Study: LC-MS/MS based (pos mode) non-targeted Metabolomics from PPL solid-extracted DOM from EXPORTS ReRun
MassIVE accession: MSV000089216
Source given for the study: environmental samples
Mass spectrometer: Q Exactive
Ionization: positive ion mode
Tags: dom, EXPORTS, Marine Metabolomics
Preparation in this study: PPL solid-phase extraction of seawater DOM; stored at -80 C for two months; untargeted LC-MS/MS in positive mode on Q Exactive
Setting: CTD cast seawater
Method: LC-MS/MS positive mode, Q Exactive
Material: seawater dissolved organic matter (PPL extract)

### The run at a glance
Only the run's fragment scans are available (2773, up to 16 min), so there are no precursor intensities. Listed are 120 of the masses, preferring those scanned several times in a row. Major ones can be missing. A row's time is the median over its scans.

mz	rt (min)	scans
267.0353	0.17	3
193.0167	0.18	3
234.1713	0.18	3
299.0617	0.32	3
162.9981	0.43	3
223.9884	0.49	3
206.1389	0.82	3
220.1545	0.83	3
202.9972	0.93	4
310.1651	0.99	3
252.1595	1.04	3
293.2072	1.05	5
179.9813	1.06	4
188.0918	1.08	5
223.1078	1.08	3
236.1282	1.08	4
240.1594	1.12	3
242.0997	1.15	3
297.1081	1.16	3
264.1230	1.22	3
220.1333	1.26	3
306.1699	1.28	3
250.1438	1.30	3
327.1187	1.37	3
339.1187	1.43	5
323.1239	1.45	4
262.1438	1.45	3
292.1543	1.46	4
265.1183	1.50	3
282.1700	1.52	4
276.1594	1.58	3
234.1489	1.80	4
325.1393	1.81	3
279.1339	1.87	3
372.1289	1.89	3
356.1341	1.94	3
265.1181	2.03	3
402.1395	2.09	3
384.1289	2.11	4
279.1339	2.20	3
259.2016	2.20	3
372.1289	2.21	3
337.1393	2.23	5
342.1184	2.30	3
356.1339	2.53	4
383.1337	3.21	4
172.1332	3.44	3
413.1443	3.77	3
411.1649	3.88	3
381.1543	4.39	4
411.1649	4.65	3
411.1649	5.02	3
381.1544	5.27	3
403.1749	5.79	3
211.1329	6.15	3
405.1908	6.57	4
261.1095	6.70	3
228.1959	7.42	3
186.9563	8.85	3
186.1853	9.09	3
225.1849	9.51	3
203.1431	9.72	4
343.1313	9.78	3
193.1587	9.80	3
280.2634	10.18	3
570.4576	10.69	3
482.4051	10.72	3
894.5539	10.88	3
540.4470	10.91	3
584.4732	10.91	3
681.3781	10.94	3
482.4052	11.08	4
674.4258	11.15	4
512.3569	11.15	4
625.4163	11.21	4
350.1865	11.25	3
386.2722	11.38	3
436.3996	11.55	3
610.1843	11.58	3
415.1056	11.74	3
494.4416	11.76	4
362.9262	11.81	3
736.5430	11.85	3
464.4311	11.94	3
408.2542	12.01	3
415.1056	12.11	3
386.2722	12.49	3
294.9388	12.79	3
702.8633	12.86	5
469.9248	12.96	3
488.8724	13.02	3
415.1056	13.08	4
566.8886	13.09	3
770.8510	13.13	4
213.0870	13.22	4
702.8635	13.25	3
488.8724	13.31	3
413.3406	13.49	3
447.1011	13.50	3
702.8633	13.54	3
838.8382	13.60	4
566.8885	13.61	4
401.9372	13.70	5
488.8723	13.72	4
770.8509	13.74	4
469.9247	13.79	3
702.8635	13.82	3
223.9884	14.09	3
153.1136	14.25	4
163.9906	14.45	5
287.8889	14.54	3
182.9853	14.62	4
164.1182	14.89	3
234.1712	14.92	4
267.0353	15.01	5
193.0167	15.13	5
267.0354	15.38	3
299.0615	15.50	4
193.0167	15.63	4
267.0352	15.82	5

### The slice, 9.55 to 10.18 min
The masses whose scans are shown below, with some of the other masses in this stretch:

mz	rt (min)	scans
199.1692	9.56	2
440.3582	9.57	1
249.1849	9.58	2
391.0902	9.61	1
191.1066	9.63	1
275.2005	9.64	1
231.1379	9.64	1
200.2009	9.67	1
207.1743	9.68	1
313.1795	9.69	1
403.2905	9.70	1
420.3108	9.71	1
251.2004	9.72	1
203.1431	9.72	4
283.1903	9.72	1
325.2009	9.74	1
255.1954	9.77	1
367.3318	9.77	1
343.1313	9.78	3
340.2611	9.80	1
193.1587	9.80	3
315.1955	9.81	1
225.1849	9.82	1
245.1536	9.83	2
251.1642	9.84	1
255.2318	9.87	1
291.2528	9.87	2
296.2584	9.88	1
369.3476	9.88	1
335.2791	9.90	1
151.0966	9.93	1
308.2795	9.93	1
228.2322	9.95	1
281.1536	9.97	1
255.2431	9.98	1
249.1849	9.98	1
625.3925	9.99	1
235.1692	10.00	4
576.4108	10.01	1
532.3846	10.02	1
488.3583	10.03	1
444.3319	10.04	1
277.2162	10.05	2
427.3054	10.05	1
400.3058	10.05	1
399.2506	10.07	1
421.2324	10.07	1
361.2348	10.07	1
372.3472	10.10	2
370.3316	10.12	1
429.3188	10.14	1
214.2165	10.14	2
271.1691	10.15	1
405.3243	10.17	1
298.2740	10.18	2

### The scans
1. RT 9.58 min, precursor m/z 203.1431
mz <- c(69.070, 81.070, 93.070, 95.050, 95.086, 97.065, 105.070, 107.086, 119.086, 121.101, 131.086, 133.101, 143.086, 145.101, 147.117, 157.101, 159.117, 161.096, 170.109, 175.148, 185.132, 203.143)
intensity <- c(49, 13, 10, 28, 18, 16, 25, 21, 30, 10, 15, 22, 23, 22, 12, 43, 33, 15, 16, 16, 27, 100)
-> Composition C14H19O+; not identified further. (p = 1.00).
Annotated peaks: 69.070 C5H9+; 81.070 C6H9+; 93.070 C7H9+; 95.050 C6H7O+; 95.086 C7H11+; 97.065 C6H9O+; 105.070 C8H9+ loss of C6H10O; 107.086 C8H11+ loss of C6H8O; 119.086 C9H11+ loss of C5H8O; 121.101 C9H13+ loss of C5H6O; 131.086 C10H11+ loss of C4H8O; 133.101 C10H13+ loss of C4H6O; 143.086 C11H11+ loss of C3H8O; 145.101 C11H13+ loss of C3H6O; 147.117 C11H15+ loss of C3H4O; 157.101 C12H13+ loss of C2H6O; 159.117 C12H15+ loss of C2H4O; 161.096 C11H13O+ loss of C3H6; 170.109 C13H14+•; 175.148 C13H19+ loss of CO; 185.132 C14H17+ loss of H2O; 203.143 C14H19O+ precursor

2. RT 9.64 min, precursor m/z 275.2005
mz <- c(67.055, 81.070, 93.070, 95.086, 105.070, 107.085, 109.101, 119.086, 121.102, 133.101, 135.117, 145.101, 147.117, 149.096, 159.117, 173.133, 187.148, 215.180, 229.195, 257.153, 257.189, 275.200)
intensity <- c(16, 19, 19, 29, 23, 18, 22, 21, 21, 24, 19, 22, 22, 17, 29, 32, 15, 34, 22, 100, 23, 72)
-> Composition C18H27O2+; not identified further. (p = 1.00).
Annotated peaks: 67.055 C5H7+; 81.070 C6H9+; 93.070 C7H9+; 95.086 C7H11+; 105.070 C8H9+; 107.085 C8H11+; 109.101 C8H13+; 119.086 C9H11+; 121.102 C9H13+; 133.101 C10H13+; 135.117 C10H15+; 145.101 C11H13+; 147.117 C11H15+; 149.096 C10H13O+; 159.117 C12H15+; 173.133 C13H17+; 215.180 C16H23+ loss of C2H4O2; 275.200 C18H27O2+ precursor

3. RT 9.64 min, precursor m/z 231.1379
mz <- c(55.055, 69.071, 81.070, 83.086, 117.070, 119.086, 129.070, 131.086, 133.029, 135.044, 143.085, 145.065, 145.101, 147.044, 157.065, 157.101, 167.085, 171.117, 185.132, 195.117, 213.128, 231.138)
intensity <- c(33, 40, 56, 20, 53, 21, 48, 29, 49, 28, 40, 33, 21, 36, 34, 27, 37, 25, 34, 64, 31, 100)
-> Composition C15H19O2+; not identified further. (p = 1.00).
Annotated peaks: 55.055 C4H7+; 69.071 C5H9+; 81.070 C6H9+; 83.086 C6H11+; 117.070 C9H9+; 119.086 C9H11+; 129.070 C10H9+; 131.086 C10H11+; 133.029 C8H5O2+ loss of C7H14; 135.044 C8H7O2+ loss of C7H12; 143.085 C11H11+ loss of C4H8O2; 145.065 C10H9O+ loss of C5H10O; 145.101 C11H13+ loss of C4H6O2; 147.044 C9H7O2+ loss of C6H12; 157.065 C11H9O+ loss of C4H10O; 157.101 C12H13+ loss of C3H6O2; 167.085 C13H11+; 171.117 C13H15+ loss of C2H4O2; 185.132 C14H17+ loss of CH2O2; 195.117 C15H15+ loss of 2 H2O; 213.128 C15H17O+ loss of H2O; 231.138 C15H19O2+ precursor

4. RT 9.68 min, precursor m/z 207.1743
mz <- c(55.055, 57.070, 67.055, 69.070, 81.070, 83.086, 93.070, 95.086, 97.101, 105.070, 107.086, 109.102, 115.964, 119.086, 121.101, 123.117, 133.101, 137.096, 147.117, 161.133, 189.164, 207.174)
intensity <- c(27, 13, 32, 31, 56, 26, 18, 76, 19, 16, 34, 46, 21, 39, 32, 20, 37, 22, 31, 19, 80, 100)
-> Composition C14H23O+; not identified further. (p = 1.00).
Annotated peaks: 55.055 C4H7+; 57.070 C4H9+; 67.055 C5H7+; 69.070 C5H9+; 81.070 C6H9+; 83.086 C6H11+; 93.070 C7H9+; 95.086 C7H11+; 97.101 C7H13+; 105.070 C8H9+; 107.086 C8H11+; 109.102 C8H13+ loss of C6H10O; 119.086 C9H11+ loss of C5H12O; 121.101 C9H13+ loss of C5H10O; 123.117 C9H15+ loss of C5H8O; 133.101 C10H13+ loss of C4H10O; 137.096 C9H13O+ loss of C5H10; 147.117 C11H15+ loss of C3H8O; 161.133 C12H17+ loss of C2H6O; 189.164 C14H21+ loss of H2O; 207.174 C14H23O+ precursor

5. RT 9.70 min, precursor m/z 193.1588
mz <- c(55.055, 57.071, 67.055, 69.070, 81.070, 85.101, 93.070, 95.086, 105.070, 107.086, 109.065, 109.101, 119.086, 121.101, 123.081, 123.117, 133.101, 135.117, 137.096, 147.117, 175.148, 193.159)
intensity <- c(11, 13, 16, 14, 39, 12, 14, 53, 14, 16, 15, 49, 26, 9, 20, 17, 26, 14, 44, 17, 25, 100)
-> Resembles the [M+H-2H2O]+ spectrum of 12-Hydroxy lauric acid (O=C(O)CCCCCCCCCCCO, m/z 181.1587); the precursor differs by +C. That gives C13H21O+. Treat the relationship as a lead only.
Annotated peaks: 55.055 C4H7+; 57.071 C4H9+; 67.055 C5H7+; 69.070 C5H9+; 81.070 C6H9+; 93.070 C7H9+; 95.086 C7H11+ loss of C6H10O; 105.070 C8H9+ loss of C5H12O; 107.086 C8H11+ loss of C5H10O; 109.065 C7H9O+ loss of C6H12; 109.101 C8H13+ loss of C5H8O; 119.086 C9H11+ loss of C4H10O; 121.101 C9H13+ loss of C4H8O; 123.081 C8H11O+ loss of C5H10; 123.117 C9H15+ loss of C4H6O; 133.101 C10H13+ loss of C3H8O; 135.117 C10H15+ loss of C3H6O; 137.096 C9H13O+ loss of C4H8; 147.117 C11H15+ loss of C2H6O; 175.148 C13H19+ loss of H2O; 193.159 C13H21O+ precursor

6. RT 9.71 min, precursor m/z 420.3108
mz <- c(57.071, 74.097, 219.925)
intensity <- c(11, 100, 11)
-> Composition C25H42NO4+; not identified further. (p = 0.98).
Annotated peaks: 57.071 C4H9+; 74.097 C4H12N+

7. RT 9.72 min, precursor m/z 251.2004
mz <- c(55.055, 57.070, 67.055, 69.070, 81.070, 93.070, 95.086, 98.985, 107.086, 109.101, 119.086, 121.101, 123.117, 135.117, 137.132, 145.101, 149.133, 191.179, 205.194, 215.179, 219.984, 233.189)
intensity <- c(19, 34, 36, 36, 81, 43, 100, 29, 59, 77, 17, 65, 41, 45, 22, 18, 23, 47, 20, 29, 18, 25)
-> Composition C16H27O2+; not identified further. (p = 1.00). Class: Fatty Acyls.
Annotated peaks: 55.055 C4H7+; 57.070 C4H9+; 67.055 C5H7+; 69.070 C5H9+; 81.070 C6H9+; 93.070 C7H9+; 95.086 C7H11+; 107.086 C8H11+; 109.101 C8H13+; 119.086 C9H11+; 121.101 C9H13+; 123.117 C9H15+; 135.117 C10H15+; 137.132 C10H17+; 149.133 C11H17+; 191.179 C14H23+ loss of C2H4O2; 215.179 C16H23+ loss of 2 H2O

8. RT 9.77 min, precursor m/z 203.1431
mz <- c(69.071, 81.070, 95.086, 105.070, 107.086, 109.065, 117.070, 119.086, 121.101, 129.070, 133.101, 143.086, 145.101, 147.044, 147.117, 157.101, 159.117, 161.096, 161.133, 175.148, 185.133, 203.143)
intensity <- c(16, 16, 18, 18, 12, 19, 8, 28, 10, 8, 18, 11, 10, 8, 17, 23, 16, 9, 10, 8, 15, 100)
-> Composition C14H19O+; not identified further. (p = 1.00).
Annotated peaks: 69.071 C5H9+; 81.070 C6H9+; 95.086 C7H11+; 105.070 C8H9+ loss of C6H10O; 107.086 C8H11+ loss of C6H8O; 109.065 C7H9O+ loss of C7H10; 117.070 C9H9+ loss of C5H10O; 119.086 C9H11+ loss of C5H8O; 121.101 C9H13+ loss of C5H6O; 129.070 C10H9+ loss of C4H10O; 133.101 C10H13+ loss of C4H6O; 143.086 C11H11+ loss of C3H8O; 145.101 C11H13+ loss of C3H6O; 147.117 C11H15+ loss of C3H4O; 157.101 C12H13+ loss of C2H6O; 159.117 C12H15+ loss of C2H4O; 161.096 C11H13O+ loss of C3H6; 161.133 C12H17+ loss of C2H2O; 175.148 C13H19+ loss of CO; 185.133 C14H17+ loss of H2O; 203.143 C14H19O+ precursor

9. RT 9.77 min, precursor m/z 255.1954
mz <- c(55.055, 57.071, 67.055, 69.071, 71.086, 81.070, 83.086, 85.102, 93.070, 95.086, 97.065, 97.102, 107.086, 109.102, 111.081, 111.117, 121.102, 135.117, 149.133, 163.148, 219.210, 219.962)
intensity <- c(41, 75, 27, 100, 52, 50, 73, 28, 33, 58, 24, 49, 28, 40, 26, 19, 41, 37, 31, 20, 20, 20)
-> Tentatively 14-methoxy-14-oxotetradecanoic acid, COC(=O)CCCCCCCCCCCCC(=O)O or a related isomer (C15H28O4, [M+H-H2O]+). (p = 0.51).
Annotated peaks: 55.055 C4H7+; 57.071 C4H9+; 67.055 C5H7+; 69.071 C5H9+; 71.086 C5H11+; 81.070 C6H9+; 83.086 C6H11+; 85.102 C6H13+; 93.070 C7H9+; 95.086 C7H11+; 97.065 C6H9O+; 97.102 C7H13+; 107.086 C8H11+; 109.102 C8H13+; 111.081 C7H11O+; 111.117 C8H15+; 121.102 C9H13+; 135.117 C10H15+; 149.133 C11H17+; 163.148 C12H19+ loss of C3H8O3
Structure candidates for C15H28O4 [M+H-H2O]+, most likely first: 14-methoxy-14-oxotetradecanoic acid, COC(=O)CCCCCCCCCCCCC(=O)O 0.20; not listed 0.80

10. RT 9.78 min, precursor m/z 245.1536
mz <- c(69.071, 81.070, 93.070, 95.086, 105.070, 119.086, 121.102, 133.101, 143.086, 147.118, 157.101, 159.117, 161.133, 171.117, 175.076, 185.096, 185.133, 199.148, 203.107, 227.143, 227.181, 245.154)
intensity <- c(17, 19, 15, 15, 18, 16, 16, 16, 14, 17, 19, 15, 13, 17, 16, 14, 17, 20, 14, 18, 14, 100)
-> Composition C16H21O2+; not identified further. (p = 0.99).
Annotated peaks: 69.071 C5H9+; 81.070 C6H9+; 93.070 C7H9+; 95.086 C7H11+; 105.070 C8H9+; 119.086 C9H11+; 121.102 C9H13+; 133.101 C10H13+; 143.086 C11H11+; 147.118 C11H15+ loss of C5H6O2; 157.101 C12H13+ loss of C4H8O2; 159.117 C12H15+ loss of C4H6O2; 161.133 C12H17+ loss of C4H4O2; 171.117 C13H15+ loss of C3H6O2; 175.076 C11H11O2+ loss of C5H10; 185.096 C13H13O+ loss of C3H8O; 185.133 C14H17+ loss of C2H4O2; 199.148 C15H19+ loss of CH2O2; 203.107 C13H15O2+ loss of C3H6; 227.143 C16H19O+ loss of H2O; 245.154 C16H21O2+ precursor

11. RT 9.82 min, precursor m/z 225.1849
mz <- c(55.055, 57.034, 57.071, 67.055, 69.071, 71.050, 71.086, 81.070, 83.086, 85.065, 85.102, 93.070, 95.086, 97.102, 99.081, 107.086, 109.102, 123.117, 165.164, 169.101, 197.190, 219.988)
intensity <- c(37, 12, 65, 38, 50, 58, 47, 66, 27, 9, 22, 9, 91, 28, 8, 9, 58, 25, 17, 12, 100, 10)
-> Composition C14H25O2+; not identified further. (p = 1.00).
Annotated peaks: 55.055 C4H7+; 57.034 C3H5O+; 57.071 C4H9+; 67.055 C5H7+; 69.071 C5H9+; 71.050 C4H7O+; 71.086 C5H11+; 81.070 C6H9+; 83.086 C6H11+; 85.065 C5H9O+; 85.102 C6H13+; 93.070 C7H9+; 95.086 C7H11+; 97.102 C7H13+; 99.081 C6H11O+; 107.086 C8H11+; 109.102 C8H13+; 123.117 C9H15+; 165.164 C12H21+ loss of C2H4O2; 197.190 C13H25O+ loss of CO

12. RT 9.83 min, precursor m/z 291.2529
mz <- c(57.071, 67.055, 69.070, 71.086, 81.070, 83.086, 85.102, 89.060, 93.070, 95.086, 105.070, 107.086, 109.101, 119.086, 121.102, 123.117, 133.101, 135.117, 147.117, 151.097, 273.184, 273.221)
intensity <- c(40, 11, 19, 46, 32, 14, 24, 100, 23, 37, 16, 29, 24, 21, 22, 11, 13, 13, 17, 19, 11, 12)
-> C16H35O4+; most likely C16H34O4 as [M+H]+. No structure assigned. (p = 0.95).
Annotated peaks: 57.071 C4H9+; 67.055 C5H7+; 69.070 C5H9+; 71.086 C5H11+; 81.070 C6H9+; 83.086 C6H11+; 85.102 C6H13+; 93.070 C7H9+; 95.086 C7H11+; 105.070 C8H9+; 107.086 C8H11+; 109.101 C8H13+; 119.086 C9H11+; 121.102 C9H13+; 123.117 C9H15+; 133.101 C10H13+; 135.117 C10H15+; 147.117 C11H15+; 151.097 C6H15O4+
Structure candidates for C16H34O4 [M+H]+, most likely first: 2-[2-(2-decoxyethoxy)ethoxy]ethanol, CCCCCCCCCCOCCOCCOCCO 0.28; not listed 0.72

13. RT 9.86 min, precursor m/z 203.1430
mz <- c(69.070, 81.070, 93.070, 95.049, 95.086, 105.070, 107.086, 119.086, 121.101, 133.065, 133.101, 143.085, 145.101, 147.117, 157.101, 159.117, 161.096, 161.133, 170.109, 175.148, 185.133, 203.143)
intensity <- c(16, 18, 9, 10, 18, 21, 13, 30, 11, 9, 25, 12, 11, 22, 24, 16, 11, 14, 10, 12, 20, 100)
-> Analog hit: 8a-methyl-3,5-dimethylidene-dodecahydronaphtho[2,3-b]furan-2-one | C=C1C(=O)OC2CC3(C)CCCC(=C)C3CC12 | [M+H-H2O]+ | delta -12.0000 | -C. Ion formula C14H19O+. Treat the relationship as a lead only.
Annotated peaks: 69.070 C5H9+; 81.070 C6H9+; 93.070 C7H9+; 95.086 C7H11+; 105.070 C8H9+ loss of C6H10O; 107.086 C8H11+ loss of C6H8O; 119.086 C9H11+ loss of C5H8O; 121.101 C9H13+ loss of C5H6O; 133.065 C9H9O+ loss of C5H10; 133.101 C10H13+ loss of C4H6O; 143.085 C11H11+ loss of C3H8O; 145.101 C11H13+ loss of C3H6O; 147.117 C11H15+ loss of C3H4O; 157.101 C12H13+ loss of C2H6O; 159.117 C12H15+ loss of C2H4O; 161.096 C11H13O+ loss of C3H6; 161.133 C12H17+ loss of C2H2O; 170.109 C13H14+•; 175.148 C13H19+ loss of CO; 185.133 C14H17+ loss of H2O; 203.143 C14H19O+ precursor

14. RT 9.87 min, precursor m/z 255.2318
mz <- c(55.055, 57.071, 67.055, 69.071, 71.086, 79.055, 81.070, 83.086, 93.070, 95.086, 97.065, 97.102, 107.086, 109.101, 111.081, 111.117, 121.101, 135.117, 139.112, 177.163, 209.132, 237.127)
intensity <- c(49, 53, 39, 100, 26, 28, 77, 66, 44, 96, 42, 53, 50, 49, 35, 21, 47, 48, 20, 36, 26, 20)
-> Composition C16H31O2+; not identified further. (p = 1.00). Class: Fatty Acyls.
Annotated peaks: 55.055 C4H7+; 57.071 C4H9+; 67.055 C5H7+; 69.071 C5H9+; 71.086 C5H11+; 79.055 C6H7+; 81.070 C6H9+; 83.086 C6H11+; 93.070 C7H9+; 95.086 C7H11+; 97.065 C6H9O+; 97.102 C7H13+; 107.086 C8H11+; 109.101 C8H13+; 111.081 C7H11O+; 111.117 C8H15+; 121.101 C9H13+; 135.117 C10H15+; 139.112 C9H15O+; 177.163 C13H21+

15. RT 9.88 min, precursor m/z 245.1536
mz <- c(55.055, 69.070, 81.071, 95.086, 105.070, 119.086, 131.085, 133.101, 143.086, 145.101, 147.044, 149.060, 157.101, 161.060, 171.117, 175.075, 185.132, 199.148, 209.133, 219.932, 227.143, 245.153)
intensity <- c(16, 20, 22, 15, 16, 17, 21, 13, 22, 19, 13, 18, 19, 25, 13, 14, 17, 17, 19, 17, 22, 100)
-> Composition C16H21O2+; not identified further. (p = 0.98).
Annotated peaks: 55.055 C4H7+; 69.070 C5H9+; 81.071 C6H9+; 95.086 C7H11+; 105.070 C8H9+; 119.086 C9H11+; 131.085 C10H11+; 133.101 C10H13+; 143.086 C11H11+; 147.044 C9H7O2+ loss of C7H14; 149.060 C9H9O2+ loss of C7H12; 157.101 C12H13+ loss of C4H8O2; 161.060 C10H9O2+ loss of C6H12; 171.117 C13H15+ loss of C3H6O2; 175.075 C11H11O2+ loss of C5H10; 199.148 C15H19+ loss of CH2O2; 209.133 C16H17+ loss of 2 H2O; 227.143 C16H19O+ loss of H2O; 245.153 C16H21O2+ precursor

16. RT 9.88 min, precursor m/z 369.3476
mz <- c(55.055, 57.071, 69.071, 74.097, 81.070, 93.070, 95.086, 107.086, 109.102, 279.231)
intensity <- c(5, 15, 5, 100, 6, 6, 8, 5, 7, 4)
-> Composition C22H45N2O2+; not identified further. (p = 0.96).
Annotated peaks: 55.055 C4H7+; 57.071 C4H9+; 69.071 C5H9+; 74.097 C4H12N+; 81.070 C6H9+; 93.070 C7H9+; 95.086 C7H11+; 107.086 C8H11+; 109.102 C8H13+

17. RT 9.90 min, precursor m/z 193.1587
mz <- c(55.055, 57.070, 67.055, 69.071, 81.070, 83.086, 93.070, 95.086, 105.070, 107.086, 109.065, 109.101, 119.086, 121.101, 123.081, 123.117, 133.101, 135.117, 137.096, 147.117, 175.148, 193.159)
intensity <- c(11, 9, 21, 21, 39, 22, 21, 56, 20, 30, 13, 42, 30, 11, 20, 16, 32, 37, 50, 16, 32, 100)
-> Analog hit: 12-Hydroxy lauric acid | O=C(O)CCCCCCCCCCCO | [M+H-2H2O]+ | delta +12.0000 | +C. That gives C13H21O+. Treat the relationship as a lead only.
Annotated peaks: 55.055 C4H7+; 57.070 C4H9+; 67.055 C5H7+; 69.071 C5H9+; 81.070 C6H9+; 83.086 C6H11+; 93.070 C7H9+; 95.086 C7H11+ loss of C6H10O; 105.070 C8H9+ loss of C5H12O; 107.086 C8H11+ loss of C5H10O; 109.065 C7H9O+ loss of C6H12; 109.101 C8H13+ loss of C5H8O; 119.086 C9H11+ loss of C4H10O; 121.101 C9H13+ loss of C4H8O; 123.081 C8H11O+ loss of C5H10; 123.117 C9H15+ loss of C4H6O; 133.101 C10H13+ loss of C3H8O; 135.117 C10H15+ loss of C3H6O; 137.096 C9H13O+ loss of C4H8; 147.117 C11H15+ loss of C2H6O; 175.148 C13H19+ loss of H2O; 193.159 C13H21O+ precursor

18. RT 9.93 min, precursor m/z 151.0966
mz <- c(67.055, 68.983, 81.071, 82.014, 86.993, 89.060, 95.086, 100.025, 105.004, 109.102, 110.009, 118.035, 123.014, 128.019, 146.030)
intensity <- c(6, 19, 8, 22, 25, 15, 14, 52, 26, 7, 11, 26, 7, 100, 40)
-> Composition C6H15O4+; not identified further. Some main peaks are unassigned, so the spectrum may be mixed.

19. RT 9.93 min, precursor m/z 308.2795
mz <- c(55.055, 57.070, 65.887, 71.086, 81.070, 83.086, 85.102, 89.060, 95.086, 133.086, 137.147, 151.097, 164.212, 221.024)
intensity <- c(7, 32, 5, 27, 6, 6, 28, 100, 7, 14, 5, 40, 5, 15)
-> C16H38NO4+; most likely C16H34O4 as [M+NH4]+. No structure assigned. (p = 0.94). Class: Organooxygen compounds.
Annotated peaks: 55.055 C4H7+; 57.070 C4H9+; 71.086 C5H11+; 81.070 C6H9+; 83.086 C6H11+; 85.102 C6H13+; 95.086 C7H11+; 151.097 C6H15O4+
Structure candidates for C16H34O4 [M+NH4]+, most likely first: 2-[2-(2-decoxyethoxy)ethoxy]ethanol, CCCCCCCCCCOCCOCCOCCO 0.49; 2-[2-[2-(8-methylnonoxy)ethoxy]ethoxy]ethanol, CC(C)CCCCCCCOCCOCCOCCO 0.14; 2-[2-[2-(3-methylnonoxy)ethoxy]ethoxy]ethanol, CCCCCCC(C)CCOCCOCCOCCO 0.06; 2-[2-[2-(7-methylnonoxy)ethoxy]ethoxy]ethanol, CCC(C)CCCCCCOCCOCCOCCO 0.04; not listed 0.27

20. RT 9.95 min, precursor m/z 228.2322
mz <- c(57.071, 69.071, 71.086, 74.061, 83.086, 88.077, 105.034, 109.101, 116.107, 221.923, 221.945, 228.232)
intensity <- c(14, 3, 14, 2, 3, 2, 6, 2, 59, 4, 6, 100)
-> C14H30NO+; most likely C14H29NO as [M+H]+. No structure assigned. (p = 0.98).
Annotated peaks: 57.071 C4H9+; 69.071 C5H9+; 71.086 C5H11+; 74.061 C3H8NO+; 83.086 C6H11+; 88.077 C4H10NO+; 109.101 C8H13+; 116.107 C6H14NO+; 228.232 C14H30NO+ precursor
Structure candidates for C14H29NO [M+H]+, most likely first: CCCCCCCCNC(=O)C(C)C(C)C (in silico) 0.15; N-octylhexanamide, CCCCCCCCNC(=O)CCCCC 0.12; CCCCCCCCNC(=O)CC(C)CC (in silico) 0.03; 4-methyl-N-octylpentanamide, CCCCCCCCNC(=O)CCC(C)C 0.03; not listed 0.67

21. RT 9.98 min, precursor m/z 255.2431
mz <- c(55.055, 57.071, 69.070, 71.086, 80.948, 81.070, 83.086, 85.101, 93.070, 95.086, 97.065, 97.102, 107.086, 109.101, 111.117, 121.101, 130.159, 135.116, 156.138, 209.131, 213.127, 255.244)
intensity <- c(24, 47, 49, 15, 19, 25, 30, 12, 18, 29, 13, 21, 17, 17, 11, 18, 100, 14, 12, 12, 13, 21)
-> C15H31N2O+; most likely C15H30N2O as [M+H]+. No structure assigned. (p = 0.76).
Annotated peaks: 55.055 C4H7+; 57.071 C4H9+; 69.070 C5H9+; 71.086 C5H11+; 81.070 C6H9+; 83.086 C6H11+; 85.101 C6H13+; 93.070 C7H9+; 95.086 C7H11+; 97.065 C6H9O+; 97.102 C7H13+; 107.086 C8H11+; 109.101 C8H13+; 111.117 C8H15+; 121.101 C9H13+; 130.159 C8H20N+; 135.116 C10H15+; 156.138 C9H18NO+ loss of C6H13N; 255.244 C15H31N2O+ precursor

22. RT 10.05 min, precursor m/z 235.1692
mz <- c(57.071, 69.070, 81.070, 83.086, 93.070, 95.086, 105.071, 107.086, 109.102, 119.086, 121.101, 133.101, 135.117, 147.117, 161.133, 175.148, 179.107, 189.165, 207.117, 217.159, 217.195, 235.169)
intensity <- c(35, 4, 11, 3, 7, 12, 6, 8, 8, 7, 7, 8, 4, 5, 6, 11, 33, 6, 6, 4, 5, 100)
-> C15H23O2+; most likely C15H22O2 as [M+H]+. No structure assigned. (p = 0.96).
Annotated peaks: 57.071 C4H9+; 69.070 C5H9+; 81.070 C6H9+; 83.086 C6H11+; 93.070 C7H9+; 95.086 C7H11+; 105.071 C8H9+; 107.086 C8H11+; 109.102 C8H13+; 119.086 C9H11+; 121.101 C9H13+; 133.101 C10H13+; 135.117 C10H15+; 147.117 C11H15+ loss of C4H8O2; 161.133 C12H17+ loss of C3H6O2; 175.148 C13H19+ loss of C2H4O2; 179.107 C11H15O2+ loss of C4H8; 189.165 C14H21+ loss of CH2O2; 217.159 C15H21O+ loss of H2O; 235.169 C15H23O2+ precursor
Structure candidates for C15H22O2 [M+H]+, most likely first: 3,5-Ditert-butyl-4-hydroxybenzaldehyde, CC(C)(C)c1cc(C=O)cc(C(C)(C)C)c1O 0.11; 3,5-Di-tert-butylsalicylaldehyde, CC(C)(C)c1cc(C=O)c(O)c(C(C)(C)C)c1 0.11; 3,5-Di-tert-butylbenzoic acid, CC(C)(C)c1cc(C(=O)O)cc(C(C)(C)C)c1 0.04; not listed 0.74

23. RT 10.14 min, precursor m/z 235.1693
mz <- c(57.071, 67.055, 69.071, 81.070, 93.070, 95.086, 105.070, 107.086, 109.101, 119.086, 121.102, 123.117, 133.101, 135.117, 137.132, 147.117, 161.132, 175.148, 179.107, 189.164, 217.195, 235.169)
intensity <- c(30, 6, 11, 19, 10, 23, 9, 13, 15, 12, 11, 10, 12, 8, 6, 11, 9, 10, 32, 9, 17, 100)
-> C15H23O2+; most likely C15H22O2 as [M+H]+. No structure assigned. (p = 0.95).
Annotated peaks: 57.071 C4H9+; 67.055 C5H7+; 69.071 C5H9+; 81.070 C6H9+; 93.070 C7H9+; 95.086 C7H11+; 105.070 C8H9+; 107.086 C8H11+; 109.101 C8H13+; 119.086 C9H11+; 121.102 C9H13+; 123.117 C9H15+; 133.101 C10H13+; 135.117 C10H15+; 137.132 C10H17+ loss of C5H6O2; 147.117 C11H15+ loss of C4H8O2; 161.132 C12H17+ loss of C3H6O2; 175.148 C13H19+ loss of C2H4O2; 179.107 C11H15O2+ loss of C4H8; 189.164 C14H21+ loss of CH2O2; 235.169 C15H23O2+ precursor
Structure candidates for C15H22O2 [M+H]+, most likely first: 3,5-Ditert-butyl-4-hydroxybenzaldehyde, CC(C)(C)c1cc(C=O)cc(C(C)(C)C)c1O 0.11; 3,5-Di-tert-butylsalicylaldehyde, CC(C)(C)c1cc(C=O)c(O)c(C(C)(C)C)c1 0.11; 3,5-Di-tert-butylbenzoic acid, CC(C)(C)c1cc(C(=O)O)cc(C(C)(C)C)c1 0.04; not listed 0.74

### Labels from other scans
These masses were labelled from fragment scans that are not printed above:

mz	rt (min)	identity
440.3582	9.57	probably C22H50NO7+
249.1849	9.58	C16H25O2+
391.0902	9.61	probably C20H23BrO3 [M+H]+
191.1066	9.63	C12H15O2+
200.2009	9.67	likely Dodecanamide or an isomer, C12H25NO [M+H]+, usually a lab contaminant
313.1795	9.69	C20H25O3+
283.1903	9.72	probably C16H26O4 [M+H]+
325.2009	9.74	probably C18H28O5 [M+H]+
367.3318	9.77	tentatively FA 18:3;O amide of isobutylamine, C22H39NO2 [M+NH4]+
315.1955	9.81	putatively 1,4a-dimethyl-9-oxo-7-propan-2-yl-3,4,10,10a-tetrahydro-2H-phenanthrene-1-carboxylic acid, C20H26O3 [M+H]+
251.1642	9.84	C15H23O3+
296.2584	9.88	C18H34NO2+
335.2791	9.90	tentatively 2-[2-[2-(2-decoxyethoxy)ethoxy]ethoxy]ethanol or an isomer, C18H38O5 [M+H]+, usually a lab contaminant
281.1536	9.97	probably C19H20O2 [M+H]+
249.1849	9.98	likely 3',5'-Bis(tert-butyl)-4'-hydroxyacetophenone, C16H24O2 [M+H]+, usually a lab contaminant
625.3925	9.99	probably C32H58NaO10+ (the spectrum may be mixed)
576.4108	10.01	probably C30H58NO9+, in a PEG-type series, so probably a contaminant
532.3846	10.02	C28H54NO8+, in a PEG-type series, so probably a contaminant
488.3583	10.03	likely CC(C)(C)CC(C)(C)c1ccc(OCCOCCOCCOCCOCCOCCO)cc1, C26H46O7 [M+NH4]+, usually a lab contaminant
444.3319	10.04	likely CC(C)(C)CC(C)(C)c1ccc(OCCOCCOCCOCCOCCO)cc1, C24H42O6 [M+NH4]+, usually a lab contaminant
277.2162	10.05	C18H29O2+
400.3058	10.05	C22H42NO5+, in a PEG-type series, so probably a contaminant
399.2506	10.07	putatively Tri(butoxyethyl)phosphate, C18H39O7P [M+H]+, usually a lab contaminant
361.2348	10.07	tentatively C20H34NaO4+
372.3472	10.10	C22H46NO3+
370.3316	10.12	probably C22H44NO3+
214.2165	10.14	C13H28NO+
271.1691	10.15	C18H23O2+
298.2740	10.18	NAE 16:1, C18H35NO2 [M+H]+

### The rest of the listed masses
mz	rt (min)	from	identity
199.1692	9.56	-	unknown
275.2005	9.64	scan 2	C18H27O2+
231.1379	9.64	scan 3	C15H19O2+
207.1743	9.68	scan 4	C14H23O+
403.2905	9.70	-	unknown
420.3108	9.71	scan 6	C25H42NO4+
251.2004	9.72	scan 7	C16H27O2+
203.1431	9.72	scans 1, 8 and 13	C14H19O+
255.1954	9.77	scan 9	tentatively 14-methoxy-14-oxotetradecanoic acid or an isomer, C15H28O4 [M+H-H2O]+
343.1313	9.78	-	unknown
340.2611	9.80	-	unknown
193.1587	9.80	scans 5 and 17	C13H21O+
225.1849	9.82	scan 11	C14H25O2+
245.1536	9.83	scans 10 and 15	C16H21O2+
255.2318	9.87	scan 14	C16H31O2+
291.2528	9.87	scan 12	probably C16H34O4 [M+H]+
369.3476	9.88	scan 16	C22H45N2O2+
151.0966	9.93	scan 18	probably C6H15O4+ (the spectrum may be mixed)
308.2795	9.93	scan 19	probably C16H34O4 [M+NH4]+
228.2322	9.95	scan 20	probably C14H29NO [M+H]+
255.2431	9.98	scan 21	probably C15H30N2O [M+H]+
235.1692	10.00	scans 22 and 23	probably C15H22O2 [M+H]+
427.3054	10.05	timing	probably [M+H]+ of the molecule that gives 444.3319 (likely CC(C)(C)CC(C)(C)c1ccc(OCCOCCOCCOCCOCCO)cc1), usually a lab contaminant
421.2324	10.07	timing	probably [M+Na]+ of the molecule that gives 399.2506 (putatively Tri(butoxyethyl)phosphate), usually a lab contaminant
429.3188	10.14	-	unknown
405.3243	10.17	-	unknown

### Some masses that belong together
- At 10.04 min, 2 masses probably come from one molecule, likely CC(C)(C)CC(C)(C)c1ccc(OCCOCCOCCOCCOCCO)cc1 (C24H42O6), usually a lab contaminant: 444.3319 [M+NH4]+ and 427.3054 [M+H]+.
- At 10.07 min, 2 masses probably come from one molecule, putatively Tri(butoxyethyl)phosphate (C18H39O7P), usually a lab contaminant: 399.2506 [M+H]+ and 421.2324 [M+Na]+.